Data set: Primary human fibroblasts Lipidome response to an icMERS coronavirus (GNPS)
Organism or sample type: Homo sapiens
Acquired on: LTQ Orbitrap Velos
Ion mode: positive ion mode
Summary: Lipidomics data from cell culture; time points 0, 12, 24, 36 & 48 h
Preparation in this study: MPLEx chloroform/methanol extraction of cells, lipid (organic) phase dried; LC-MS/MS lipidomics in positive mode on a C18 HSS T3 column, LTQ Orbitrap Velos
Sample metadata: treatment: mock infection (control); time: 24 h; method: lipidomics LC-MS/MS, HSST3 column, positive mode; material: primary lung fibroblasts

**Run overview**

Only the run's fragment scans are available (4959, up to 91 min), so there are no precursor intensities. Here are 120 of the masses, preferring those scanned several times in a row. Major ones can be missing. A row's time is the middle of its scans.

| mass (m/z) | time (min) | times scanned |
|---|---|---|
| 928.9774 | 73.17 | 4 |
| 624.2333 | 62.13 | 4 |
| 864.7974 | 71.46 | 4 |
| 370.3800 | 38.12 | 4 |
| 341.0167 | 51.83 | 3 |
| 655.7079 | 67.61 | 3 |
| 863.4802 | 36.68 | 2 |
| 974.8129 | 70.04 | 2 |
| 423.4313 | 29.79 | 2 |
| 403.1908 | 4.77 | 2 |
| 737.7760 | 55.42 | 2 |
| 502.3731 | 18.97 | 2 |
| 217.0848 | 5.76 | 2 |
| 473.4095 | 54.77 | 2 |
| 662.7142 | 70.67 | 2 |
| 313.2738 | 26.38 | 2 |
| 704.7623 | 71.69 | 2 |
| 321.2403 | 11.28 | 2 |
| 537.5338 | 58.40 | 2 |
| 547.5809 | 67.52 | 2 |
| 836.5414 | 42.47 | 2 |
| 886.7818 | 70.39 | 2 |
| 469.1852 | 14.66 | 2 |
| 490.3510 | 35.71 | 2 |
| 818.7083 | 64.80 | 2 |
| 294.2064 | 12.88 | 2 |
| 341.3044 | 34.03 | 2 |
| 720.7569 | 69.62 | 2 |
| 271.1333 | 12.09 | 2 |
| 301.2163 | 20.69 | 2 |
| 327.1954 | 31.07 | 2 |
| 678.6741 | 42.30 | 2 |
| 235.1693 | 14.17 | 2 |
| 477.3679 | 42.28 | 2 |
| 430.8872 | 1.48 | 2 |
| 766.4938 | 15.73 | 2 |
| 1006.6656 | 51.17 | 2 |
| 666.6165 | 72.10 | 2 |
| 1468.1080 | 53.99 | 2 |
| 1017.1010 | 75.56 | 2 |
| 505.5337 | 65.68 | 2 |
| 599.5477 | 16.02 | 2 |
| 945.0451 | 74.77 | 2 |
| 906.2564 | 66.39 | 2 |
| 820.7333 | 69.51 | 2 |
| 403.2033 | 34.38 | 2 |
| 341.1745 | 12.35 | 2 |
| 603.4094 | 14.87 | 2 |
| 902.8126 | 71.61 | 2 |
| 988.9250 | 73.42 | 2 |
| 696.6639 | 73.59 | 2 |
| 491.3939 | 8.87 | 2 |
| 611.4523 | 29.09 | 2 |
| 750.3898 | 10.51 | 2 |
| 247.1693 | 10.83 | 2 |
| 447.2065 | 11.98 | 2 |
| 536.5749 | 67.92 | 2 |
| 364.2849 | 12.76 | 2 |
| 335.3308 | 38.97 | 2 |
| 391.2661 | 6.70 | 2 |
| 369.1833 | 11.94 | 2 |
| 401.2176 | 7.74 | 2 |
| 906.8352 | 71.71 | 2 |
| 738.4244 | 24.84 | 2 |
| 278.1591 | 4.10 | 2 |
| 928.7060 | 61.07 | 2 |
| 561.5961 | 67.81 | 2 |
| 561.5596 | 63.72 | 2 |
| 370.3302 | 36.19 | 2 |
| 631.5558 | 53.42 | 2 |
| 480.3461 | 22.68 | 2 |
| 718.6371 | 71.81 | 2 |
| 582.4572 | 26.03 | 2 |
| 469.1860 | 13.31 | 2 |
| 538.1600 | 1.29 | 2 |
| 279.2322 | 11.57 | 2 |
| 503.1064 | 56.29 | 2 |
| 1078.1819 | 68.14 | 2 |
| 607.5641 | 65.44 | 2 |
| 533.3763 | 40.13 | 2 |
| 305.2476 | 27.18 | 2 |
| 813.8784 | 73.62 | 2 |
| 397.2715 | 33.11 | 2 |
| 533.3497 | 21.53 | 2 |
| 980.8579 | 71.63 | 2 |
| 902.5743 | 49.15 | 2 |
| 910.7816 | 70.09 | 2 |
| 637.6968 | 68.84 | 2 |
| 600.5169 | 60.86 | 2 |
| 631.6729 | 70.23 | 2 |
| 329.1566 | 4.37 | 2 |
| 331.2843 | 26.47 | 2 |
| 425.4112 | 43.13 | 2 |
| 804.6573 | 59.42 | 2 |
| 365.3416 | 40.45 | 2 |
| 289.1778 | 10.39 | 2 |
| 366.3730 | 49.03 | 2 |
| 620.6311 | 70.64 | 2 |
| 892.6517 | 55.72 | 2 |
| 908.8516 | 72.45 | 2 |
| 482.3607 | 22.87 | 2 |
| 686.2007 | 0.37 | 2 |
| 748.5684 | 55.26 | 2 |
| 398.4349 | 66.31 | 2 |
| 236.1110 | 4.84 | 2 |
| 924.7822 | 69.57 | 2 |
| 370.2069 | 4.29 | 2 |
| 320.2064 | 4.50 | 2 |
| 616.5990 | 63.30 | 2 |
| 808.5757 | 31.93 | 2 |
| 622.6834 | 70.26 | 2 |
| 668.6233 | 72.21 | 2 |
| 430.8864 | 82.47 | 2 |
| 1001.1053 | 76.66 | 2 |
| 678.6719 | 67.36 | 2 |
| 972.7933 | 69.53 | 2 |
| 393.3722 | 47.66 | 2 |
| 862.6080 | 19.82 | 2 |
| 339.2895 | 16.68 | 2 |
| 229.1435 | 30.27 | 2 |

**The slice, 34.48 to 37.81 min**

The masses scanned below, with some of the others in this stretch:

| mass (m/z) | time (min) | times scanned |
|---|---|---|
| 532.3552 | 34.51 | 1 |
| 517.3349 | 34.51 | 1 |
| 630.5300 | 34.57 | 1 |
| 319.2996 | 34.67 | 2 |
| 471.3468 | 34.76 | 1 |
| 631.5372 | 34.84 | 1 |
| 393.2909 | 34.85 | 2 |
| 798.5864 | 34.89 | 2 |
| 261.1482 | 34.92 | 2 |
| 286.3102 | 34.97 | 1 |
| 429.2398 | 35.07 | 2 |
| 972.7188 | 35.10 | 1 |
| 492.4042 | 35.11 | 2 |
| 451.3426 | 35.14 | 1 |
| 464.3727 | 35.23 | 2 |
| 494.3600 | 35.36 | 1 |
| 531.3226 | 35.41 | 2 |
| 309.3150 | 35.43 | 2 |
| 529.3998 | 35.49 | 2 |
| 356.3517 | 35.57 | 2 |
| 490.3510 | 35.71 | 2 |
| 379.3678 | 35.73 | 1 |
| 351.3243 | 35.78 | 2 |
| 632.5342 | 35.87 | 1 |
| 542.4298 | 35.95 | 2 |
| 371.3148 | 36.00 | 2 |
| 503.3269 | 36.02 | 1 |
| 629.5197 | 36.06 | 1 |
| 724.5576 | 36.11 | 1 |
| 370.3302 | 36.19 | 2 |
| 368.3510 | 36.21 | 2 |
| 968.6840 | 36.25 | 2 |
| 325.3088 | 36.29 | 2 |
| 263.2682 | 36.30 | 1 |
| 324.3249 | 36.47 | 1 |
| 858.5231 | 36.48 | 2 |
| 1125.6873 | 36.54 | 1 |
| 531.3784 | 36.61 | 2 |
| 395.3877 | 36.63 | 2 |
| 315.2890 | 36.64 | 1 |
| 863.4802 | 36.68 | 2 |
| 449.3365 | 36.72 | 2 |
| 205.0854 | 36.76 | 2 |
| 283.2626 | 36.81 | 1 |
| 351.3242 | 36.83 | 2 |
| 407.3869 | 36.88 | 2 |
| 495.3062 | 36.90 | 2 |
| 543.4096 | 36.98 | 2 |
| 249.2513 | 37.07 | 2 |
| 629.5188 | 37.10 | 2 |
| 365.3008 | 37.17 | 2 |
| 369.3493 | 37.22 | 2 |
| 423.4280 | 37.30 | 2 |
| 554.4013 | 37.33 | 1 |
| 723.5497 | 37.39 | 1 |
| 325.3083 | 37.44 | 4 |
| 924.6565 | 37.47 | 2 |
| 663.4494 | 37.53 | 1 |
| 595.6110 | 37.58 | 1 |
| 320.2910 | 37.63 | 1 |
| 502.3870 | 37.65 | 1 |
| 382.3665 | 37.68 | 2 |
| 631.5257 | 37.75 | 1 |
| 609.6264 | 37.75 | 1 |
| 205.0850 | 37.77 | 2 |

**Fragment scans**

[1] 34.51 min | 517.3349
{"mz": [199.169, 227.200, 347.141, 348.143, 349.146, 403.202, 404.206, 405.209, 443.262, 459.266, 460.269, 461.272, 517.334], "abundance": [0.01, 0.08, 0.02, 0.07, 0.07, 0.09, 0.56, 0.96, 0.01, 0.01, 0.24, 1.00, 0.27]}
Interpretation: Mass differences fit C4H8 to 461.272. Ranked ion formulas (unconfirmed): C27H49O9+ 0.28. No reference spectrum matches.

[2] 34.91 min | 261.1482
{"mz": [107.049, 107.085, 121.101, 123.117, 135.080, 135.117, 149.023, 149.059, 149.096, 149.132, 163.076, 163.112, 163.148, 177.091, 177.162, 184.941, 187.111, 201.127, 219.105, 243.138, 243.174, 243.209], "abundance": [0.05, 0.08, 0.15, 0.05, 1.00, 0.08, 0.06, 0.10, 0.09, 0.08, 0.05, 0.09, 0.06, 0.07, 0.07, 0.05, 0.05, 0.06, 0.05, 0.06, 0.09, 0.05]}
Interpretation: Ion formula C16H21O3+; adduct and structure open.
Peak formulas, by exact mass: 107.049 C7H7O+ loss of C9H14O2; 107.085 C8H11+ loss of C8H10O3; 121.101 C9H13+ loss of C7H8O3; 123.117 C9H15+ loss of C7H6O3; 135.080 C9H11O+ loss of C7H10O2; 135.117 C10H15+ loss of C6H6O3; 149.023 C8H5O3+ loss of C8H16; 149.059 C9H9O2+ loss of C7H12O; 149.096 C10H13O+ loss of C6H8O2; 149.132 C11H17+ loss of C5H4O3; 163.076 C10H11O2+ loss of C6H10O; 163.112 C11H15O+ loss of C5H6O2; 163.148 C12H19+ loss of C4H2O3; 177.091 C11H13O2+ loss of C5H8O; 177.162 C13H21+ loss of C3O3; 187.111 C13H15O+ loss of C3H6O2; 201.127 C14H17O+ loss of C2H4O2; 243.138 C16H19O2+ loss of H2O

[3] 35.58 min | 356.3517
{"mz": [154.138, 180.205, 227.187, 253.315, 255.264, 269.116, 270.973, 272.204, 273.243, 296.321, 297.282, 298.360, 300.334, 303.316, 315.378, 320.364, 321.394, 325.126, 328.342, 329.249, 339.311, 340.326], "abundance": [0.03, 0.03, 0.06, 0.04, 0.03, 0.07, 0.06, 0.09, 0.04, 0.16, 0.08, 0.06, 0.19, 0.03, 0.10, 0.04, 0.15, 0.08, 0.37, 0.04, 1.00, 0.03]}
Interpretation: Best ion formula, uncertain: C22H46NO2+. This scan alone may not settle the call.

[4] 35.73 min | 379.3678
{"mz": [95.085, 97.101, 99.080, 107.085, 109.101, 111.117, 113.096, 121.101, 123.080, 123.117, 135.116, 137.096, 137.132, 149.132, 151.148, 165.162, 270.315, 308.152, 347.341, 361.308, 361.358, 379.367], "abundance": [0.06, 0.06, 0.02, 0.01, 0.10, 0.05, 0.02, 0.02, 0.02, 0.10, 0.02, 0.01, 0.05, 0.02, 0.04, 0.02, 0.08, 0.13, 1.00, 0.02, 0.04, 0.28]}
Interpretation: Best ion formula, uncertain: C24H47N2O+.
Peak formulas, by exact mass: 95.085 C7H11+; 97.101 C7H13+; 109.101 C8H13+; 111.117 C8H15+; 123.117 C9H15+; 137.132 C10H17+; 151.148 C11H19+; 270.315 C18H40N+ loss of C6H7NO; 347.341 C23H43N2+ loss of CH4O; 379.367 C24H47N2O+ precursor

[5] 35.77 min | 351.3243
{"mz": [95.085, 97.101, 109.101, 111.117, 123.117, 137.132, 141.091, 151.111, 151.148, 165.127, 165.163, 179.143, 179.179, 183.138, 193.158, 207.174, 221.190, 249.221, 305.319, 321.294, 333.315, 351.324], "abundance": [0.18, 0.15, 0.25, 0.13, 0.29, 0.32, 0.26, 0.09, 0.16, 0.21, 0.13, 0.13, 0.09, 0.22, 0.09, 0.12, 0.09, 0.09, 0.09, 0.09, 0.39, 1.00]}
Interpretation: Best ion formula, uncertain: C23H43O2+.
Peak formulas, by exact mass: 95.085 C7H11+; 97.101 C7H13+; 109.101 C8H13+; 111.117 C8H15+; 123.117 C9H15+; 137.132 C10H17+; 141.091 C8H13O2+; 151.111 C10H15O+; 151.148 C11H19+; 165.127 C11H17O+ loss of C12H26O; 165.163 C12H21+ loss of C11H22O2; 179.143 C12H19O+ loss of C11H24O; 179.179 C13H23+ loss of C10H20O2; 183.138 C11H19O2+ loss of C12H24; 193.158 C13H21O+ loss of C10H22O; 207.174 C14H23O+ loss of C9H20O; 221.190 C15H25O+ loss of C8H18O; 249.221 C17H29O+ loss of C6H14O; 305.319 C22H41+ loss of CH2O2; 333.315 C23H41O+ loss of H2O; 351.324 C23H43O2+ precursor

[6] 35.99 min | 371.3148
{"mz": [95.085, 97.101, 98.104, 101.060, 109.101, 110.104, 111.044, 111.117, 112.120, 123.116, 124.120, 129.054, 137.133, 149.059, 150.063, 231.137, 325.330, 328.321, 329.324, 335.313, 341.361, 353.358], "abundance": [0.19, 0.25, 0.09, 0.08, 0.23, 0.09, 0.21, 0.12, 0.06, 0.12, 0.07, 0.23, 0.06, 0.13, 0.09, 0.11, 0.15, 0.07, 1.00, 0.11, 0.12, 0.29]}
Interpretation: Ion formula C22H43O4+; adduct and structure open. This scan alone may not settle the call.

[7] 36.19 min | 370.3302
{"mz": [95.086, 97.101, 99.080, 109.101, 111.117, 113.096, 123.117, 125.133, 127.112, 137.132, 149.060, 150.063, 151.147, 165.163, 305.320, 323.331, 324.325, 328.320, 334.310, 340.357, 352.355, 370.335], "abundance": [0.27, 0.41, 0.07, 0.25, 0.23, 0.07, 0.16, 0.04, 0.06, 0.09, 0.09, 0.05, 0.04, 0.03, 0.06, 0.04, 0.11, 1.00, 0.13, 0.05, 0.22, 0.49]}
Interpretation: C22H44NO3+; most likely C22H43NO3 as [M+H]+. No structure assigned.
Peak formulas, by exact mass: 95.086 C7H11+; 97.101 C7H13+; 99.080 C6H11O+; 109.101 C8H13+; 111.117 C8H15+; 113.096 C7H13O+; 123.117 C9H15+; 125.133 C9H17+; 127.112 C8H15O+; 137.132 C10H17+; 324.325 C21H42NO+ loss of CH2O2; 328.320 C20H42NO2+ loss of C2H2O; 334.310 C22H40NO+ loss of 2 H2O; 370.335 C22H44NO3+ precursor

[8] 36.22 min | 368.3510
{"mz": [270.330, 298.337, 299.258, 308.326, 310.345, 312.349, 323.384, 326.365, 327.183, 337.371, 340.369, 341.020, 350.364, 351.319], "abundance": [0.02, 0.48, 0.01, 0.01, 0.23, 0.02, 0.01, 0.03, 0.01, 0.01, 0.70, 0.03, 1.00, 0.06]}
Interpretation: Ion formula C23H46NO2+; adduct and structure open. This scan alone may not settle the call. Some main peaks are unassigned, so the spectrum may be mixed.

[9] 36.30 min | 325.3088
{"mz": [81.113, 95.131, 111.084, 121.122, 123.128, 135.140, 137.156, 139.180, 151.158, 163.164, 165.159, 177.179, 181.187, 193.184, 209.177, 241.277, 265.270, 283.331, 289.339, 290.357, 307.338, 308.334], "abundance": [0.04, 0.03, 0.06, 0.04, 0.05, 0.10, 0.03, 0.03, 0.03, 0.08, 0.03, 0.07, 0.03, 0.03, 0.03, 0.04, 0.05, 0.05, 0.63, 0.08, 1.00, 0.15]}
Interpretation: Ion formula C21H41O2+; adduct and structure open. This scan alone may not settle the call.

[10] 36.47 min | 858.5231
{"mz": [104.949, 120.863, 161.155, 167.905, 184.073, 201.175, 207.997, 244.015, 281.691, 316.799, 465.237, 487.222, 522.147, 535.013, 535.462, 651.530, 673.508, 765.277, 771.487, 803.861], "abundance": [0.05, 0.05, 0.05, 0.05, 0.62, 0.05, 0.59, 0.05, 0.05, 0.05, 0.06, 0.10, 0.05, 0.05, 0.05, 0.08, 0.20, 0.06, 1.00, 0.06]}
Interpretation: Best ion formula, uncertain: C46H78NNaO10P+.
Peak formulas, by exact mass: 161.155 C9H21O2+; 207.997 C3H8NNaO6P+; 522.147 C22H30NNaO10P+

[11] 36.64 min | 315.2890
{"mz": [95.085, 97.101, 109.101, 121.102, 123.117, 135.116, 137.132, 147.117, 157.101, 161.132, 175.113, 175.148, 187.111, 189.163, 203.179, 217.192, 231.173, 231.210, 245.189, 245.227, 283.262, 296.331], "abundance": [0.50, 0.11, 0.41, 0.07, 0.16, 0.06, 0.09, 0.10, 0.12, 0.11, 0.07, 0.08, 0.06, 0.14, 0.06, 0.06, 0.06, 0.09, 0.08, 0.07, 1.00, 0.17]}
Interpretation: C19H39O3+; most likely C19H38O3 as [M+H]+. No structure assigned.
Structure candidates for C19H38O3 [M+H]+, most likely first: 2-methoxyethyl hexadecanoate, CCCCCCCCCCCCCCCC(=O)OCCOC (18%); other (82%)
Peak formulas, by exact mass: 95.085 C7H11+; 97.101 C7H13+; 109.101 C8H13+; 121.102 C9H13+; 123.117 C9H15+; 135.116 C10H15+; 137.132 C10H17+; 147.117 C11H15+; 161.132 C12H17+; 231.210 C17H27+; 245.227 C18H29+; 283.262 C18H35O2+ loss of CH4O

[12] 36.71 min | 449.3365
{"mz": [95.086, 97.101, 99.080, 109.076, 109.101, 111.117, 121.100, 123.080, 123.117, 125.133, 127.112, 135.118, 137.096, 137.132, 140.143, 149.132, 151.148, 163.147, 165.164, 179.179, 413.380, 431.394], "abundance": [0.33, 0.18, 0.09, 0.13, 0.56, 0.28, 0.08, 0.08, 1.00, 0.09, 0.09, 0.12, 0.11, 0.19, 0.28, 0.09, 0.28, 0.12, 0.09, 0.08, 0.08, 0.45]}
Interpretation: Fragments with one fitting formula: 165.164 C12H21+, 149.132 C11H17+, 140.143 C9H18N+, 135.118 C10H15+, 125.133 C9H17+, 111.117 C8H15+, 109.076 C6H9N2+, 97.101 C7H13+, 95.086 C7H11+. No formula scored well. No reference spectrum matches.

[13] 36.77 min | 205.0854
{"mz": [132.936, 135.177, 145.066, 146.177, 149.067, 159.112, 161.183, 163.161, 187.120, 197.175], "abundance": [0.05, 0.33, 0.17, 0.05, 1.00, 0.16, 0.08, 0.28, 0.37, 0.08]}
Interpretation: Best ion formula, uncertain: C12H13O3+. This scan alone may not settle the call. Some main peaks are unassigned, so the spectrum may be mixed.

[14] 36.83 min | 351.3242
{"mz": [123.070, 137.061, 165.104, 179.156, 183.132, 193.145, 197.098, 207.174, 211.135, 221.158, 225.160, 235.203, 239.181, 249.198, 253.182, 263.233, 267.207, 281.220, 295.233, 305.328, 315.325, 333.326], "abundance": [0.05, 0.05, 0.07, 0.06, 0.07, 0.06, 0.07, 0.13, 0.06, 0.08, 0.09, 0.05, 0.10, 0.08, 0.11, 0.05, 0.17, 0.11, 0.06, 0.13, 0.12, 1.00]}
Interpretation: Ion formula C23H43O2+; adduct and structure open. This scan alone may not settle the call. Some main peaks are unassigned, so the spectrum may be mixed.

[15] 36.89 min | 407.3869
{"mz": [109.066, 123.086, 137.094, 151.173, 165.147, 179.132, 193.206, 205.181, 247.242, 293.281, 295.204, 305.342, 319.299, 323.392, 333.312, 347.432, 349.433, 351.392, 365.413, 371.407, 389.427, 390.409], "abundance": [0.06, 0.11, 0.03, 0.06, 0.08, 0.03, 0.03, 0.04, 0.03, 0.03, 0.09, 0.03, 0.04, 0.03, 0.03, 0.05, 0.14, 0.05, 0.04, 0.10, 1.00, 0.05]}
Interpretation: Ion formula C27H51O2+; adduct and structure open. This scan alone may not settle the call. Some main peaks are unassigned, so the spectrum may be mixed.

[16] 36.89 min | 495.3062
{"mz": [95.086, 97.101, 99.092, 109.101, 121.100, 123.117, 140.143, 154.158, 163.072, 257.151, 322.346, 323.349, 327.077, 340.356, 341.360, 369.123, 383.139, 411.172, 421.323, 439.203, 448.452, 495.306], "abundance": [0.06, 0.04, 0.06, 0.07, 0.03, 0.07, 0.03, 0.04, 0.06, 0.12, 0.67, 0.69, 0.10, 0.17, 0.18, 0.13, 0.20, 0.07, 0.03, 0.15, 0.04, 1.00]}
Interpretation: Fragments with one fitting formula: 154.158 C10H20N+, 109.101 C8H13+, 99.092 C5H11N2+, 97.101 C7H13+. No formula scored well. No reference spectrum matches.

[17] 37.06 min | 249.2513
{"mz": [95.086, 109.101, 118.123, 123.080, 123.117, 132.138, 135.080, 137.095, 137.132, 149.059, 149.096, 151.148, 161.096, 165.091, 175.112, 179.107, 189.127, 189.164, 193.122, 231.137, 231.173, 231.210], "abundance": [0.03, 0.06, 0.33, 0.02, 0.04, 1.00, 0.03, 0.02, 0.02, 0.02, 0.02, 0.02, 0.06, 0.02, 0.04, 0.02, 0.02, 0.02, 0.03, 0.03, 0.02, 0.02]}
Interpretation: Fragments with one fitting formula: 132.138 C7H18NO+, 118.123 C6H16NO+. No formula scored well. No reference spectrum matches.

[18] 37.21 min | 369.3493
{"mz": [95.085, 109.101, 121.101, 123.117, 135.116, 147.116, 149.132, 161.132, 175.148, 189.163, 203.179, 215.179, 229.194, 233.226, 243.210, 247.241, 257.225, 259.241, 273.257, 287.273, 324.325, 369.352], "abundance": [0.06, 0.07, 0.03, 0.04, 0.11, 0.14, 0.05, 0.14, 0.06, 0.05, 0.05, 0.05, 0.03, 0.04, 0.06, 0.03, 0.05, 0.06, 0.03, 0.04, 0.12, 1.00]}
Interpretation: Best ion formula, uncertain: C27H45+.
Peak formulas, by exact mass: 95.085 C7H11+; 109.101 C8H13+; 121.101 C9H13+; 123.117 C9H15+; 135.116 C10H15+; 147.116 C11H15+; 149.132 C11H17+; 161.132 C12H17+; 175.148 C13H19+ loss of C14H26; 189.163 C14H21+ loss of C13H24; 203.179 C15H23+ loss of C12H22; 215.179 C16H23+ loss of C11H22; 229.194 C17H25+ loss of C10H20; 233.226 C17H29+ loss of C10H16; 243.210 C18H27+ loss of C9H18; 247.241 C18H31+ loss of C9H14; 257.225 C19H29+ loss of C8H16; 259.241 C19H31+ loss of C8H14; 273.257 C20H33+ loss of C7H12; 287.273 C21H35+ loss of C6H10; 369.352 C27H45+ precursor

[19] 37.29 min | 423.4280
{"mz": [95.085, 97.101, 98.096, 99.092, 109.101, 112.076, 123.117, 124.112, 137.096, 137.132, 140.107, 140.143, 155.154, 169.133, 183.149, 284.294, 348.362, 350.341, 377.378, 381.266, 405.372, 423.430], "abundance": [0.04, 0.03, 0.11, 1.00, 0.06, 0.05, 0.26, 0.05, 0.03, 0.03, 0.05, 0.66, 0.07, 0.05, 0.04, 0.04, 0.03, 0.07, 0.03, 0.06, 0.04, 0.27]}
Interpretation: C27H55N2O+; most likely C27H54N2O as [M+H]+. No structure assigned.
Structure candidates for C27H54N2O [M+H]+, most likely first: N-(2,2,6,6-tetramethylpiperidin-4-yl)octadecanamide, CCCCCCCCCCCCCCCCCC(=O)NC1CC(C)(C)NC(C)(C)C1 (38%); other (62%)
Peak formulas, by exact mass: 95.085 C7H11+; 98.096 C6H12N+; 99.092 C5H11N2+; 109.101 C8H13+; 112.076 C6H10NO+; 123.117 C9H15+; 124.112 C8H14N+; 140.107 C8H14NO+; 140.143 C9H18N+; 155.154 C9H19N2+; 169.133 C9H17N2O+; 284.294 C18H38NO+ loss of C9H17N; 350.341 C23H44NO+ loss of C4H11N; 423.430 C27H55N2O+ precursor

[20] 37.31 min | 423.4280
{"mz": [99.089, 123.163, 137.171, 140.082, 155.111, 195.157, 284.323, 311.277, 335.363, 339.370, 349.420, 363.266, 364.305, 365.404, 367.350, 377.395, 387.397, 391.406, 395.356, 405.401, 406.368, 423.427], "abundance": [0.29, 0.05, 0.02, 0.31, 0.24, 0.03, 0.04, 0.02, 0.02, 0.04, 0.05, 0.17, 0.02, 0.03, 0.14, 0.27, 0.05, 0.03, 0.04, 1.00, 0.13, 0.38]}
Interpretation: Best ion formula, uncertain: C27H55N2O+. This scan alone may not settle the call. Some main peaks are unassigned, so the spectrum may be mixed.

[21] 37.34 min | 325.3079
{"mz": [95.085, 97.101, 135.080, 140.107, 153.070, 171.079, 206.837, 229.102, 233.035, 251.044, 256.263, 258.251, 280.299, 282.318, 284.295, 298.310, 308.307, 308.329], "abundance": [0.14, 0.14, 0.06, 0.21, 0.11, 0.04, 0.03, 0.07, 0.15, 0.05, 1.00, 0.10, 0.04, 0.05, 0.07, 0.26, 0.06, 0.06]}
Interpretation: Best ion formula, uncertain: C21H41O2+. This scan alone may not settle the call. Some main peaks are unassigned, so the spectrum may be mixed.

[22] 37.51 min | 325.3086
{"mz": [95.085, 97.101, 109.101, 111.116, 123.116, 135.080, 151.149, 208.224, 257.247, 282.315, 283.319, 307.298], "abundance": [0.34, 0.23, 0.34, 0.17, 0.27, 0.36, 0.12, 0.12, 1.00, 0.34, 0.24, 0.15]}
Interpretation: C21H41O2+; most likely C21H40O2 as [M+H]+. No structure assigned.
Peak formulas, by exact mass: 95.085 C7H11+; 97.101 C7H13+; 109.101 C8H13+; 111.116 C8H15+; 123.116 C9H15+; 151.149 C11H19+ loss of C10H22O2; 257.247 C16H33O2+ loss of C5H8; 307.298 C21H39O+ loss of H2O

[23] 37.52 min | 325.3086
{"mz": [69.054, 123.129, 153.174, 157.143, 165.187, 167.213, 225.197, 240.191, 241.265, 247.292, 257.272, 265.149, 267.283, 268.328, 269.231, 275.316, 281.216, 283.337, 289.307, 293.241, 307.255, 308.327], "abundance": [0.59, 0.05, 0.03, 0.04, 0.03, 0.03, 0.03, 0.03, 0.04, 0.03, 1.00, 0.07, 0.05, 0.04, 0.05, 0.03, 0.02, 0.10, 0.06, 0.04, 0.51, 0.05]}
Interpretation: Best ion formula, uncertain: C21H41O2+. This scan alone may not settle the call.

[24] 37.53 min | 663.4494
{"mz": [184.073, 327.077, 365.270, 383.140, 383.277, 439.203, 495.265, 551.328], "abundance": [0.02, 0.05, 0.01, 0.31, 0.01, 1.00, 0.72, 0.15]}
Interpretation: Likely Tris(2,4-di-tert-butylphenyl)phosphate, CC(C)(C)c1ccc(OP(=O)(Oc2ccc(C(C)(C)C)cc2C(C)(C)C)Oc2ccc(C(C)(C)C)cc2C(C)(C)C)c(C(C)(C)C)c1 or a close isomer (C42H63O4P, [M+H]+).
Structure candidates for C42H63O4P [M+H]+, most likely first: Tris(2,4-di-tert-butylphenyl)phosphate, CC(C)(C)c1ccc(OP(=O)(Oc2ccc(C(C)(C)C)cc2C(C)(C)C)Oc2ccc(C(C)(C)C)cc2C(C)(C)C)c(C(C)(C)C)c1 (43%); tris(3,5-ditert-butylphenyl) phosphate, CC(C)(C)c1cc(OP(=O)(Oc2cc(C(C)(C)C)cc(C(C)(C)C)c2)Oc2cc(C(C)(C)C)cc(C(C)(C)C)c2)cc(C(C)(C)C)c1 (3%); other (54%)
Peak formulas, by exact mass: 383.140 C22H24O4P+; 439.203 C26H32O4P+; 495.265 C30H40O4P+ loss of C12H24; 551.328 C34H48O4P+ loss of C8H16

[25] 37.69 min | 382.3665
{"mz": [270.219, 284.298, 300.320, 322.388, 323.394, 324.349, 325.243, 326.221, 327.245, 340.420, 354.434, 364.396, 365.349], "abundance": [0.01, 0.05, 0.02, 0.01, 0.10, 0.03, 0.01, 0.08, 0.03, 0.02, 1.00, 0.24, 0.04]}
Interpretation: Best ion formula, uncertain: C24H48NO2+. Some main peaks are unassigned, so the spectrum may be mixed.

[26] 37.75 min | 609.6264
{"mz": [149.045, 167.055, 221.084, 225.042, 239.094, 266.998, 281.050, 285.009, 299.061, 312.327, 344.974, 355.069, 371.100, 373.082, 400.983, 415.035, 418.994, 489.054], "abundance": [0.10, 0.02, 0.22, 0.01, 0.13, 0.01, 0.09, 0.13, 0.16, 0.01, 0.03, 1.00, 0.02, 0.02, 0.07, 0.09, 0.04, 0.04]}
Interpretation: Reads as siloxane background ion.

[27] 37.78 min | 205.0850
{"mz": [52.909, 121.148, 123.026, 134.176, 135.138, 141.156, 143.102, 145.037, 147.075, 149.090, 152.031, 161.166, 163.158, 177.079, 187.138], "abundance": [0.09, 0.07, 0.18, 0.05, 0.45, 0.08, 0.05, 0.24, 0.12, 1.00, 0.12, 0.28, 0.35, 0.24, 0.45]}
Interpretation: Ion formula C12H13O3+; adduct and structure open. This scan alone may not settle the call. Some main peaks are unassigned, so the spectrum may be mixed.

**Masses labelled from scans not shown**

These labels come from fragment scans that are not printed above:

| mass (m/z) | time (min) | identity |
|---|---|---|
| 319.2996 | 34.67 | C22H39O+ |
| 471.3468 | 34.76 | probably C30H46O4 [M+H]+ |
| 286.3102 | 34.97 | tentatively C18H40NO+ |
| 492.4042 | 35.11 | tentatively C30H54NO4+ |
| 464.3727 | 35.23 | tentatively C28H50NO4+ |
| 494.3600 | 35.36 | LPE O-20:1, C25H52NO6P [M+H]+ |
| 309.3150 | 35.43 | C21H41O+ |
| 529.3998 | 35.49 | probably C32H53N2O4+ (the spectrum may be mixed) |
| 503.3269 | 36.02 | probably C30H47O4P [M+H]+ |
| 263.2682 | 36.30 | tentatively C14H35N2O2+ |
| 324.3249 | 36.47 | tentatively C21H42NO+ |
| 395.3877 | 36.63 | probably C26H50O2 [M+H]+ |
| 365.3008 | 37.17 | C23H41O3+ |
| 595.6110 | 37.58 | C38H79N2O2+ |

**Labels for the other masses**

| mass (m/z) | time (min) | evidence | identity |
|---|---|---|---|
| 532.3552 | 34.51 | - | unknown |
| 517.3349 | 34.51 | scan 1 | unknown |
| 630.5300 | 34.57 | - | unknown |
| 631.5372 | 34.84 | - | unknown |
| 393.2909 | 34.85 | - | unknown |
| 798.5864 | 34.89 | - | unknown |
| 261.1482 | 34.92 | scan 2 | C16H21O3+ |
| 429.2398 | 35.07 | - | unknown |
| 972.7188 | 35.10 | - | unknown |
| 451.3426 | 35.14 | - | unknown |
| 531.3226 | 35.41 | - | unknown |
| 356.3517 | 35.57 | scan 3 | tentatively C22H46NO2+ |
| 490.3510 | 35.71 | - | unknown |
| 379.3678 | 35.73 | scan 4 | tentatively C24H47N2O+ |
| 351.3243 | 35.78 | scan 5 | tentatively C23H43O2+ |
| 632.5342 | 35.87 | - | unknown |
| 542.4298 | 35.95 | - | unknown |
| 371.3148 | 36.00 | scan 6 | probably C22H43O4+ |
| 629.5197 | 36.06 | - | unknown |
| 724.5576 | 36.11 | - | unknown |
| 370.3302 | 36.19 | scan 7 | probably C22H43NO3 [M+H]+ |
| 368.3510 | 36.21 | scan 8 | probably C23H46NO2+ (the spectrum may be mixed) |
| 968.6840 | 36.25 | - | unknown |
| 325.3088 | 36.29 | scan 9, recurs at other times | probably C21H41O2+ (perhaps background, or a peak's tail) |
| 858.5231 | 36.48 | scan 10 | tentatively C46H78NNaO10P+ |
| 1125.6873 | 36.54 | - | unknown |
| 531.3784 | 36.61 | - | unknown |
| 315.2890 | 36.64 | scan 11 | probably C19H38O3 [M+H]+ |
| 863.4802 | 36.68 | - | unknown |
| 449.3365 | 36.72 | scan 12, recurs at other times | unknown (perhaps background, or a peak's tail) |
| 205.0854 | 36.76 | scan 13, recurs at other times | tentatively C12H13O3+ (the spectrum may be mixed) (perhaps background, or a peak's tail) |
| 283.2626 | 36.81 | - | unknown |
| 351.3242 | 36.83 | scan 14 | probably C23H43O2+ (the spectrum may be mixed) |
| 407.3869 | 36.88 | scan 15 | probably C27H51O2+ (the spectrum may be mixed) |
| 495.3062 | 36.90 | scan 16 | unknown |
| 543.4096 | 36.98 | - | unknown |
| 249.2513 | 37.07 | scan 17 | unknown |
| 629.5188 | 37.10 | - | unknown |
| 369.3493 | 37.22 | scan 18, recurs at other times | tentatively C27H45+ (perhaps background, or a peak's tail) |
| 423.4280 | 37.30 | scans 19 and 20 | probably C27H54N2O [M+H]+ |
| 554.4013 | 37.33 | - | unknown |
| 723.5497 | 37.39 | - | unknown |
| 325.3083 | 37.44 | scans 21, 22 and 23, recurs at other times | probably C21H40O2 [M+H]+ (perhaps background, or a peak's tail) |
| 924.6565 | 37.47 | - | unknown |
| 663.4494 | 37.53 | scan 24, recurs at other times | likely Tris(2,4-di-tert-butylphenyl)phosphate or an isomer, C42H63O4P [M+H]+, usually a lab contaminant (perhaps background, or a peak's tail) |
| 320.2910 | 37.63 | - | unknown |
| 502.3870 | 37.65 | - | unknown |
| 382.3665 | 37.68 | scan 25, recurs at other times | tentatively C24H48NO2+ (the spectrum may be mixed) (perhaps background, or a peak's tail) |
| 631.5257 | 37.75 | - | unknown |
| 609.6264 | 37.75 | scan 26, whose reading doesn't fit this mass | unknown |
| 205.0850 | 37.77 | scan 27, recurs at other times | probably C12H13O3+ (the spectrum may be mixed) (perhaps background, or a peak's tail) |